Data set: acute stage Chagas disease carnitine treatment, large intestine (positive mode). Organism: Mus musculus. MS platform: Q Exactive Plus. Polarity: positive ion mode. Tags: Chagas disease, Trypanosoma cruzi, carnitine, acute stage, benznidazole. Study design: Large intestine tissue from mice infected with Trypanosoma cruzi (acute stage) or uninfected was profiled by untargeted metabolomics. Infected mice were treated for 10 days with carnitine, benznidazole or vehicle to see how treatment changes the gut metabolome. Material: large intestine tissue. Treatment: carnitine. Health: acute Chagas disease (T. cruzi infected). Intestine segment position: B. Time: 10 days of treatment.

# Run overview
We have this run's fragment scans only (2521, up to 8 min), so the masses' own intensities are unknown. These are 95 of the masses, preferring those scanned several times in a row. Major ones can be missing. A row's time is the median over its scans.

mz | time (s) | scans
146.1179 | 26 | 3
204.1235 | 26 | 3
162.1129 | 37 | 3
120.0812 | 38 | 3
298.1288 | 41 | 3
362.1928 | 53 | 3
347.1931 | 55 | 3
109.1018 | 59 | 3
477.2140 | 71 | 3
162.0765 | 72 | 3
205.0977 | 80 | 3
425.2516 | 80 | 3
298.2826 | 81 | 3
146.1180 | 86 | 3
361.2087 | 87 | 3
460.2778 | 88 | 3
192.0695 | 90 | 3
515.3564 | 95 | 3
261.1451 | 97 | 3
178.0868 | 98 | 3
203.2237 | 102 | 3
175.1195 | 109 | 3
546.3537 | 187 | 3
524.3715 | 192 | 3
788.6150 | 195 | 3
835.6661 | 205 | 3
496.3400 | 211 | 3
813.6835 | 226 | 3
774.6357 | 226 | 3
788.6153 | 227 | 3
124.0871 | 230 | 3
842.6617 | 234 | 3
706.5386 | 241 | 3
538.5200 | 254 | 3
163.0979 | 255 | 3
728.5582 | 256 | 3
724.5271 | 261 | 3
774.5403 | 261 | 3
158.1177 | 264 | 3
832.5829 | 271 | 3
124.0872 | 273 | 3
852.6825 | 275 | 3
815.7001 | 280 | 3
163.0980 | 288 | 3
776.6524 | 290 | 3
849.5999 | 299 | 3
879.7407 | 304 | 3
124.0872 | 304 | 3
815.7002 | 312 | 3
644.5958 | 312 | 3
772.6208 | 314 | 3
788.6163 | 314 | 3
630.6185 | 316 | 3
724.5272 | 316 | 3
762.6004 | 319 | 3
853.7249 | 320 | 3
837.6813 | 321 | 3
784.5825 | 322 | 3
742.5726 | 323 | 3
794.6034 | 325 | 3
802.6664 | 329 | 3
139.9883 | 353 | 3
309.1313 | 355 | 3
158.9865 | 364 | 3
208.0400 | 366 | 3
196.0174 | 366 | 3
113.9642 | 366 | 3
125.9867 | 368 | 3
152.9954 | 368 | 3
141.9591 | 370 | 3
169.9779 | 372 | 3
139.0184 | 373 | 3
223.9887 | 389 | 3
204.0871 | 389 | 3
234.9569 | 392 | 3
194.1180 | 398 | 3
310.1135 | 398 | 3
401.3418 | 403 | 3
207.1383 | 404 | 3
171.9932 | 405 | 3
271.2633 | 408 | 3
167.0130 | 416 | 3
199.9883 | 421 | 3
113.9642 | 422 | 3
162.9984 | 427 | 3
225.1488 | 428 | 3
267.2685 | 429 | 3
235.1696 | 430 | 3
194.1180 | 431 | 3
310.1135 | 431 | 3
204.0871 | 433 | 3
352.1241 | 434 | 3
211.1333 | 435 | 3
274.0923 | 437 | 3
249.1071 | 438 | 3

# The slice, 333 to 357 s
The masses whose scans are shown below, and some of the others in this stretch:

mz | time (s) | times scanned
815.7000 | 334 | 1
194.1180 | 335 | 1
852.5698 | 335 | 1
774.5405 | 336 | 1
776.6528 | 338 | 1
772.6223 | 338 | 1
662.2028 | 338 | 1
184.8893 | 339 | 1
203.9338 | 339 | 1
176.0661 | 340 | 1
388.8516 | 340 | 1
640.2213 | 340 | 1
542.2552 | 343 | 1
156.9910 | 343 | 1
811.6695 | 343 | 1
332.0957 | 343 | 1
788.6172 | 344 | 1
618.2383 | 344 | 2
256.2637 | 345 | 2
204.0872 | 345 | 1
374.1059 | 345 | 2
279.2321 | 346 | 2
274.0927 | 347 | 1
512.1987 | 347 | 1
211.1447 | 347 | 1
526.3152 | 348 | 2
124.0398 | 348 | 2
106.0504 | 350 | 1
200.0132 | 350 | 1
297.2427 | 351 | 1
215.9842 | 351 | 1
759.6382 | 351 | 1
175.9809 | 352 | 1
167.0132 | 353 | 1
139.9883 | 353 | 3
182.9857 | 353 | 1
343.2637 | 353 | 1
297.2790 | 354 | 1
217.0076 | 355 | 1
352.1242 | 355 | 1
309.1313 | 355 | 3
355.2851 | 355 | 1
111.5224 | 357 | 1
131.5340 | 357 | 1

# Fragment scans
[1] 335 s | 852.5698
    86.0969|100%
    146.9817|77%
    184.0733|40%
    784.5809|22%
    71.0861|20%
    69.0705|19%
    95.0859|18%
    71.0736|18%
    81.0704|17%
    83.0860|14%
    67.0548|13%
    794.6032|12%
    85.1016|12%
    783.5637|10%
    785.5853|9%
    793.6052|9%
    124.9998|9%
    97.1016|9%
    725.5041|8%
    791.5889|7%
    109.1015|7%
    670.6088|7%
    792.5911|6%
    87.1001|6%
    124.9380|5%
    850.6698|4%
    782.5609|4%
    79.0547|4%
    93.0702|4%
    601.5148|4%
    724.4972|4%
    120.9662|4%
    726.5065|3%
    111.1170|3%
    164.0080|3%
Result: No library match. Formula: undetermined. By mass alone: 109.1015 C8H13+, 97.1016 C7H13+, 95.0859 C7H11+, 86.0969 C5H12N+, 85.1016 C6H13+, 83.0860 C6H11+, 81.0704 C6H9+, 71.0861 C5H11+, 69.0705 C5H9+, 67.0548 C5H7+.

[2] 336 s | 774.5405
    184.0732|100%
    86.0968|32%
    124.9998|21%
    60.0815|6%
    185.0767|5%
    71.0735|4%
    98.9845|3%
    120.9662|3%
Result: Best ion formula, uncertain: C43H78NNaO7P+. This ion alone may not settle the call. Estimated probability 0.77.
Assigned peaks: 60.0815 C3H10N+; 86.0968 C5H12N+

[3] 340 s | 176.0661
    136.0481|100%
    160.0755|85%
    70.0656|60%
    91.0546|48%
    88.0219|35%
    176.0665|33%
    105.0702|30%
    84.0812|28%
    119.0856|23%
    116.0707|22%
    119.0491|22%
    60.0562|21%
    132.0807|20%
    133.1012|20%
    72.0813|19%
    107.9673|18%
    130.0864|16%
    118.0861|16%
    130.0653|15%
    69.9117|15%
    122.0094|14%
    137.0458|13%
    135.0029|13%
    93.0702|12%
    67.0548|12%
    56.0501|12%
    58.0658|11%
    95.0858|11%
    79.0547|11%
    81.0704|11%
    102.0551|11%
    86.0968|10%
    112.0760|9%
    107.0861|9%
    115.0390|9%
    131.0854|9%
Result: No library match. Formula: undetermined. By mass alone: 131.0854 C10H11+, 115.0390 C5H7O3+, 105.0702 C8H9+, 102.0551 C4H8NO2+.

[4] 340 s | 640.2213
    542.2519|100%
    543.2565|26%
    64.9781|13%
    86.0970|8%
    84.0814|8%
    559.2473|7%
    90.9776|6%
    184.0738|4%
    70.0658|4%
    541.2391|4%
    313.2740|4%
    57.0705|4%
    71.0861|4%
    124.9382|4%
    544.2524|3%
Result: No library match. Formula: undetermined. By mass alone: 86.0970 C5H12N+, 84.0814 C5H10N+.

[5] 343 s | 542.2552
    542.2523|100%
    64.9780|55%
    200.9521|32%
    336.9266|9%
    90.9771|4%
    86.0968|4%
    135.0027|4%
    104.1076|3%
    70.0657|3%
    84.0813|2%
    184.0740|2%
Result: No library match. Formula: undetermined. By mass alone: 104.1076 C5H14NO+, 86.0968 C5H12N+, 70.0657 C4H8N+.

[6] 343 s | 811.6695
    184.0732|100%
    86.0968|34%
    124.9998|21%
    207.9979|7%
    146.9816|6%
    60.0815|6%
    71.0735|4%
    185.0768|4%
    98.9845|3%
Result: Likely the lipid SM 42:3;O2 (C47H91N2O6P, [M+H]+). Estimated probability 0.77.
Assigned peaks: 60.0815 C3H10N+; 86.0968 C5H12N+; 124.9998 C2H6O4P+; 184.0732 C5H15NO4P+

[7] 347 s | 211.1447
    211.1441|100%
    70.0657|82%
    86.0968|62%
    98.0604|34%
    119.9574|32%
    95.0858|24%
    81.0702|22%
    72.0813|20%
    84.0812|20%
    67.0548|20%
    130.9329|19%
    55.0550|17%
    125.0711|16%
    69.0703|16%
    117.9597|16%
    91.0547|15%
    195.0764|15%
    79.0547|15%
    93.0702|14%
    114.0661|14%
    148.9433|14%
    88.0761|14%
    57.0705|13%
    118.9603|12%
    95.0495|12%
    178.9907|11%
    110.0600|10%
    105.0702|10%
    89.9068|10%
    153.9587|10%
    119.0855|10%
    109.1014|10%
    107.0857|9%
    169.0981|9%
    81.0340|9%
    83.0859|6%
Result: Likely formula C11H18N2O2 ([M+H]+, ion C11H19N2O2+). Estimated probability 0.84.
Structure candidates for C11H18N2O2 [M+H]+, most likely first: 0.20 Cyclo(proline-leucine), CC(C)CC1NC(=O)C2CCCN2C1=O; 0.80 none of these
Assigned peaks: 55.0550 C4H7+; 57.0705 C4H9+; 67.0548 C5H7+; 69.0703 C5H9+; 70.0657 C4H8N+; 72.0813 C4H10N+; 79.0547 C6H7+; 81.0340 C5H5O+; 81.0702 C6H9+; 83.0859 C6H11+; 84.0812 C5H10N+; 86.0968 C5H12N+; 88.0761 C4H10NO+; 91.0547 C7H7+; 93.0702 C7H9+; 95.0495 C6H7O+; 95.0858 C7H11+; 98.0604 C5H8NO+; 105.0702 C8H9+; 107.0857 C8H11+; 109.1014 C8H13+; 110.0600 C6H8NO+; 119.0855 C9H11+ loss of C2H8N2O2; 125.0711 C6H9N2O+ loss of C5H10O; 169.0981 C8H13N2O2+ loss of C3H6; 211.1441 precursor

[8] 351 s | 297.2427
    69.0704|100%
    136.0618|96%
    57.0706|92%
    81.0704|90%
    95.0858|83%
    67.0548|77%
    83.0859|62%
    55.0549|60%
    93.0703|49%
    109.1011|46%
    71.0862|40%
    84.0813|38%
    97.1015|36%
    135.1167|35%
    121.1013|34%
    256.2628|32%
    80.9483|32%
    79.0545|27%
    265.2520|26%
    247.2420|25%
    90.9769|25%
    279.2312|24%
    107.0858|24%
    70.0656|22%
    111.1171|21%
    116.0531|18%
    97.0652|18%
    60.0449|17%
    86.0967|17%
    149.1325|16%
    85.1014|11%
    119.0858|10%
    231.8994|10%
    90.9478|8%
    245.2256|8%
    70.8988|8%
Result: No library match. Formula: undetermined. By mass alone: 149.1325 C11H17+, 135.1167 C10H15+, 121.1013 C9H13+, 111.1171 C8H15+, 109.1011 C8H13+, 107.0858 C8H11+, 97.1015 C7H13+, 97.0652 C6H9O+, 95.0858 C7H11+, 93.0703 C7H9+, 86.0967 C5H12N+, 85.1014 C6H13+, 84.0813 C5H10N+, 83.0859 C6H11+, 81.0704 C6H9+, 79.0545 C6H7+, 71.0862 C5H11+, 70.0656 C4H8N+, 69.0704 C5H9+, 67.0548 C5H7+, 60.0449 C2H6NO+, 57.0706 C4H9+, 55.0549 C4H7+.

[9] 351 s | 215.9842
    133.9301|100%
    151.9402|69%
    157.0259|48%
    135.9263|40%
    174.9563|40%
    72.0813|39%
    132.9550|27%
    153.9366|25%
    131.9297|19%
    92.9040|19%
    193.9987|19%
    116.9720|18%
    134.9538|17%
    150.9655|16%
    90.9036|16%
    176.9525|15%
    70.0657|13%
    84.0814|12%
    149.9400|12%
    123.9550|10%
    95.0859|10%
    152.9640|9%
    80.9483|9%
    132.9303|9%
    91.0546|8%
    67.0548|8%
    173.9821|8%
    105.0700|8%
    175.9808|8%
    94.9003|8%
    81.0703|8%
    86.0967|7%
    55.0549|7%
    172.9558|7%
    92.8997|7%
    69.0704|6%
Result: Reads as inorganic or metal-containing ion. Estimated probability 0.80.

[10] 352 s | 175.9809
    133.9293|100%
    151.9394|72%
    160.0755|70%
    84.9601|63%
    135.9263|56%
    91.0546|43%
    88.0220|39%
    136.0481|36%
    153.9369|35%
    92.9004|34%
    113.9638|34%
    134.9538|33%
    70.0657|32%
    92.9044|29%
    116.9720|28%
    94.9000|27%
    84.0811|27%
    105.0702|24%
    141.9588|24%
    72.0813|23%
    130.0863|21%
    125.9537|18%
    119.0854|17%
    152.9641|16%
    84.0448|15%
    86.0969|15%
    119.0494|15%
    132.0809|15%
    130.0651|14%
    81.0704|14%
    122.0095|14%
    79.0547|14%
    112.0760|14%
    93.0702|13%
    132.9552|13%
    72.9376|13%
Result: Reads as inorganic or metal-containing ion. A better scan would help confirm this. Estimated probability 0.78.

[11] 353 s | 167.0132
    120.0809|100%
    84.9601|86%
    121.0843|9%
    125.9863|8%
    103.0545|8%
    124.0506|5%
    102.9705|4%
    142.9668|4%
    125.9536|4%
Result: Reads as inorganic or metal-containing ion. A better scan would help confirm this. Estimated probability 0.78.

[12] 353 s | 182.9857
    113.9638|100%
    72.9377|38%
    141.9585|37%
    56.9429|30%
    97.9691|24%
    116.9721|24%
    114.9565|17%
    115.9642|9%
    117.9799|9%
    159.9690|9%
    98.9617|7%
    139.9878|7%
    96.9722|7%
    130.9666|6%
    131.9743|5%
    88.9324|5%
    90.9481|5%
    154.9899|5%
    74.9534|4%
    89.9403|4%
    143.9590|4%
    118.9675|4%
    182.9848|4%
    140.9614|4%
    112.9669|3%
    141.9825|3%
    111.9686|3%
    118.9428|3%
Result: Reads as inorganic or metal-containing ion. Estimated probability 0.80.

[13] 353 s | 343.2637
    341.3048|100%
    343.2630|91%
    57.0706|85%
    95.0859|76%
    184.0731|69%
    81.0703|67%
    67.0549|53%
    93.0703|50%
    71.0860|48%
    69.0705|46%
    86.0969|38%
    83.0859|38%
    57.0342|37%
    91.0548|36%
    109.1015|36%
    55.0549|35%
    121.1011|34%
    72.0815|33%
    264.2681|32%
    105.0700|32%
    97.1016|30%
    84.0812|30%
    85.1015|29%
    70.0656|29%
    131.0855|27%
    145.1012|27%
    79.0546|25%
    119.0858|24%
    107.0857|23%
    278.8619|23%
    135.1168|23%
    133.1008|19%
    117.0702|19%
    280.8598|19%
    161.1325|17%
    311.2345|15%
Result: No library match. Formula: undetermined. By mass alone: 161.1325 C12H17+, 145.1012 C11H13+, 135.1168 C10H15+, 133.1008 C10H13+, 131.0855 C10H11+, 121.1011 C9H13+, 119.0858 C9H11+, 117.0702 C9H9+, 109.1015 C8H13+, 107.0857 C8H11+, 105.0700 C8H9+, 97.1016 C7H13+, 95.0859 C7H11+, 93.0703 C7H9+, 91.0548 C7H7+, 86.0969 C5H12N+, 85.1015 C6H13+, 84.0812 C5H10N+, 83.0859 C6H11+, 81.0703 C6H9+, 79.0546 C6H7+, 72.0815 C4H10N+, 71.0860 C5H11+, 70.0656 C4H8N+, 69.0705 C5H9+, 67.0549 C5H7+, 57.0706 C4H9+, 57.0342 C3H5O+, 55.0549 C4H7+.

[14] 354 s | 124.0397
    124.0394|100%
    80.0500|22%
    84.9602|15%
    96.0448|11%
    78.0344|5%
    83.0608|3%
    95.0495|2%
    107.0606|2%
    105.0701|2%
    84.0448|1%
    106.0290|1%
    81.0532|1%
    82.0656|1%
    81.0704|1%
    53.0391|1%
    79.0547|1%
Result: [M+H]+ of C6H5NO2; probably nicotinic acid, O=C(O)c1cccnc1 or a near isomer. Estimated probability 0.71.
Structure candidates for C6H5NO2 [M+H]+, most likely first: 0.44 nicotinic acid, O=C(O)c1cccnc1; 0.56 none of these
Assigned peaks: 53.0391 C4H5+ loss of C2HNO2; 78.0344 C5H4N+ loss of CH2O2; 80.0500 C5H6N+ loss of CO2; 96.0448 C5H6NO+ loss of CO; 106.0290 C6H4NO+ loss of H2O; 124.0394 precursor

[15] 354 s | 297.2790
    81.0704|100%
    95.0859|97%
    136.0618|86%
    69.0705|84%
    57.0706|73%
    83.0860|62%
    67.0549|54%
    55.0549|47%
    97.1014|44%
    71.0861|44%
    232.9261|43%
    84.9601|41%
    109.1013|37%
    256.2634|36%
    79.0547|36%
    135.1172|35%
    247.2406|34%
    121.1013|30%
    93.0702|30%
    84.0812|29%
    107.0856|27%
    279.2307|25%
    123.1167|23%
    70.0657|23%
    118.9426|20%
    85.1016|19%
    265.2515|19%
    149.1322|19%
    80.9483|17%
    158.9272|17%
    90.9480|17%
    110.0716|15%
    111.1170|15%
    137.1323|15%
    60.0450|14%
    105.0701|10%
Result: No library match. Formula: undetermined. By mass alone: 137.1323 C10H17+, 123.1167 C9H15+, 111.1170 C8H15+, 109.1013 C8H13+, 97.1014 C7H13+, 95.0859 C7H11+, 93.0702 C7H9+, 85.1016 C6H13+, 84.0812 C5H10N+, 83.0860 C6H11+, 81.0704 C6H9+, 79.0547 C6H7+, 71.0861 C5H11+, 70.0657 C4H8N+, 69.0705 C5H9+, 67.0549 C5H7+, 60.0450 C2H6NO+, 57.0706 C4H9+, 55.0549 C4H7+.

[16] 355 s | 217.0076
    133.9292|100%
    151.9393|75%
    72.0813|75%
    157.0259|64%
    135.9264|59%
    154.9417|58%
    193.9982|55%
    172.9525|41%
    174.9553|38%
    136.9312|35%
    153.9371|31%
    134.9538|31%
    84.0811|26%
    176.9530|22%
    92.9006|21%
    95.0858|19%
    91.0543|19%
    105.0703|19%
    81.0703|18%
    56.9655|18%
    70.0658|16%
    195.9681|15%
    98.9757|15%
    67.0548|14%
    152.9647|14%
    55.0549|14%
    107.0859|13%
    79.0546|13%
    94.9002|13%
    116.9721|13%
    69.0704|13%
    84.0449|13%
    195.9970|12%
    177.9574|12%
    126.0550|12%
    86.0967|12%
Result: Reads as inorganic or metal-containing ion. A better scan would help confirm this. Estimated probability 0.78.

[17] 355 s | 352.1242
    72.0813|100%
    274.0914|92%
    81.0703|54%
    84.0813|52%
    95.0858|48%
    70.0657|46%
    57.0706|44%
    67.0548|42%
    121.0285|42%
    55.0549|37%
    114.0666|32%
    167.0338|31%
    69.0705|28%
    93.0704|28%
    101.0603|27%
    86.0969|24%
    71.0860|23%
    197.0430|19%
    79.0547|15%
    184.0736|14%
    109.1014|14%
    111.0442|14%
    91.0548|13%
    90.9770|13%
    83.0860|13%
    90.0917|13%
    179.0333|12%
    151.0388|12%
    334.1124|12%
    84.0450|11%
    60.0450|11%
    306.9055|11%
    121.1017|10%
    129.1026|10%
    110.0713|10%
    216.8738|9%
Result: Best ion formula, uncertain: C13H22NO10+. A better scan would help confirm this. Estimated probability 0.89.
Assigned peaks: 55.0549 C4H7+; 57.0706 C4H9+; 60.0450 C2H6NO+; 67.0548 C5H7+; 69.0705 C5H9+; 70.0657 C4H8N+; 71.0860 C5H11+; 72.0813 C4H10N+; 79.0547 C6H7+; 81.0703 C6H9+; 83.0860 C6H11+; 84.0450 C4H6NO+; 84.0813 C5H10N+; 86.0969 C5H12N+; 90.0917 C4H12NO+; 91.0548 C7H7+; 93.0704 C7H9+; 95.0858 C7H11+; 101.0603 C5H9O2+; 109.1014 C8H13+; 111.0442 C6H7O2+; 121.0285 C7H5O2+; 121.1017 C9H13+; 151.0388 C8H7O3+; 167.0338 C8H7O4+; 274.0914 C11H16NO7+ loss of C2H6O3; 334.1124 C13H20NO9+ loss of H2O

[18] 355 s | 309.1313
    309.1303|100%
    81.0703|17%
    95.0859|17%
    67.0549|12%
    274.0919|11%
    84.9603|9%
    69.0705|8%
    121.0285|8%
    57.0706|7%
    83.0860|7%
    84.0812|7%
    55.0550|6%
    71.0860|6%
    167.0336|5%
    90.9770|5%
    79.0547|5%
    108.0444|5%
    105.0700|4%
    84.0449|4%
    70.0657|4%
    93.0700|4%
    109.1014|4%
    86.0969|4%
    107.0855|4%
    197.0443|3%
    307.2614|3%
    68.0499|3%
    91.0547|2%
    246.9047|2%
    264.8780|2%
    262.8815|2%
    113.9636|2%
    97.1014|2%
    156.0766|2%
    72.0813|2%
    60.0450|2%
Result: Best ion formula, uncertain: C11H21N2O8+. This spectrum alone may not be enough to confirm it. Estimated probability 0.60.
Structure candidates for C11H20N2O8 [M+H]+, most likely first: 0.14 NC(=O)CCC(NC1OC(CO)C(O)C(O)C1O)C(=O)O; 0.04 NC(=O)CCC(NC1(CO)OC(CO)C(O)C1O)C(=O)O; 0.82 none of these
Assigned peaks: 55.0550 C4H7+; 57.0706 C4H9+; 60.0450 C2H6NO+; 67.0549 C5H7+; 68.0499 C4H6N+; 69.0705 C5H9+; 70.0657 C4H8N+; 71.0860 C5H11+; 72.0813 C4H10N+; 79.0547 C6H7+; 81.0703 C6H9+; 83.0860 C6H11+; 84.0449 C4H6NO+; 84.0812 C5H10N+; 86.0969 C5H12N+; 91.0547 C7H7+; 93.0700 C7H9+; 95.0859 C7H11+; 97.1014 C7H13+; 105.0700 C8H9+; 107.0855 C8H11+; 108.0444 C6H6NO+; 109.1014 C8H13+; 121.0285 C7H5O2+; 167.0336 C8H7O4+; 197.0443 C9H9O5+; 274.0919 C11H16NO7+ loss of H2O + NH3; 309.1303 precursor

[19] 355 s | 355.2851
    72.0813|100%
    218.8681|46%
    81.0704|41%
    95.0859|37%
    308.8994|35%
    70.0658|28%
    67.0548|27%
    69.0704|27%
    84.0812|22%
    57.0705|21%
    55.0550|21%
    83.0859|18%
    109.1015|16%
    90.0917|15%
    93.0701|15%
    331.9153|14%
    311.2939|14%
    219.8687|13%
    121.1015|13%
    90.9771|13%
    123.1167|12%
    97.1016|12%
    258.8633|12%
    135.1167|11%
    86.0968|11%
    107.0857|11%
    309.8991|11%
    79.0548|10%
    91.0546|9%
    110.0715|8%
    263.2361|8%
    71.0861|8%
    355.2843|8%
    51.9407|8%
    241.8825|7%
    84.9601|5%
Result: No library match. Formula: undetermined. By mass alone: 135.1167 C10H15+, 123.1167 C9H15+, 121.1015 C9H13+, 110.0715 C5H8N3+, 109.1015 C8H13+, 107.0857 C8H11+, 97.1016 C7H13+, 95.0859 C7H11+, 93.0701 C7H9+, 91.0546 C7H7+, 90.0917 C4H12NO+, 86.0968 C5H12N+, 84.0812 C5H10N+, 83.0859 C6H11+, 81.0704 C6H9+, 79.0548 C6H7+, 72.0813 C4H10N+, 71.0861 C5H11+, 70.0658 C4H8N+, 69.0704 C5H9+, 67.0548 C5H7+, 57.0705 C4H9+, 55.0550 C4H7+.

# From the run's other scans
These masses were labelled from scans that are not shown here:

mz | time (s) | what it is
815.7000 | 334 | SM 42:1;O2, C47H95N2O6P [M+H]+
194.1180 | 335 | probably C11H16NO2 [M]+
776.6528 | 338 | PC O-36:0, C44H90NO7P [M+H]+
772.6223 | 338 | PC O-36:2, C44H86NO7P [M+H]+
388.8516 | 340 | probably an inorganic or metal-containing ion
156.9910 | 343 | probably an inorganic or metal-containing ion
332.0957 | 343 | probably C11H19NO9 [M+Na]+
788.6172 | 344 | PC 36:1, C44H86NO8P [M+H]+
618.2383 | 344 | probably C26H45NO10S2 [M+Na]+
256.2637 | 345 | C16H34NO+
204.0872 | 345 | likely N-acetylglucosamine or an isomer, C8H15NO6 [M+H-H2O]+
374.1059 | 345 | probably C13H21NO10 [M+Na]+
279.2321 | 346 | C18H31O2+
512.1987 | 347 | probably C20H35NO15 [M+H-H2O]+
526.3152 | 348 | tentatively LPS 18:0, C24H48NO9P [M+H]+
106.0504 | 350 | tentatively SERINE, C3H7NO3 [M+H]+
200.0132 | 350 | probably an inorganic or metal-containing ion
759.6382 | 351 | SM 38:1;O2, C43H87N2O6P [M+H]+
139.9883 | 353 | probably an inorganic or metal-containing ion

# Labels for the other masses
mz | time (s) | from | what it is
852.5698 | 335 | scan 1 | unknown
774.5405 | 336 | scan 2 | tentatively C43H78NNaO7P+
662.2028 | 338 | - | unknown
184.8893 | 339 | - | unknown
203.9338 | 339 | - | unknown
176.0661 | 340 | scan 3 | unknown
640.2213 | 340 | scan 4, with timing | probably [M+2Na-H]+ of the molecule that gives 618.2383 (C26H45NO10S2)
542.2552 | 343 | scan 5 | unknown
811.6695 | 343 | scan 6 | likely SM 42:3;O2, C47H91N2O6P [M+H]+
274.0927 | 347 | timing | probably [M+H-2H2O]+ of the molecule that gives 332.0957 (C11H19NO9)
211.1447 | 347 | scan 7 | probably C11H18N2O2 [M+H]+
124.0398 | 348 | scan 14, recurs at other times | likely nicotinic acid or an isomer, C6H5NO2 [M+H]+ (perhaps background, or a peak's tail)
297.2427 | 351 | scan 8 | unknown
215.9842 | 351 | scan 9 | probably an inorganic or metal-containing ion
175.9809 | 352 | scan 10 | probably an inorganic or metal-containing ion
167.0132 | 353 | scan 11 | probably an inorganic or metal-containing ion
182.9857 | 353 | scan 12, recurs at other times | probably an inorganic or metal-containing ion (perhaps background, or a peak's tail)
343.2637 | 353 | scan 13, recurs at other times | unknown (perhaps background, or a peak's tail)
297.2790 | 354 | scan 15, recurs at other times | unknown (perhaps background, or a peak's tail)
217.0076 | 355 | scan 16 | probably an inorganic or metal-containing ion
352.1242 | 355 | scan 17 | tentatively C13H22NO10+
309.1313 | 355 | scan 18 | tentatively C11H21N2O8+
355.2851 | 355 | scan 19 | unknown
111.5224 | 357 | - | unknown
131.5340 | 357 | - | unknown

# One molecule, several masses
- At 343 s, 2 masses probably come from one molecule, C11H19NO9: 332.0957 [M+Na]+ and 274.0927 [M+H-2H2O]+.
- At 344 s, 2 masses probably come from one molecule, C26H45NO10S2: 618.2383 [M+Na]+ and 640.2213 [M+2Na-H]+.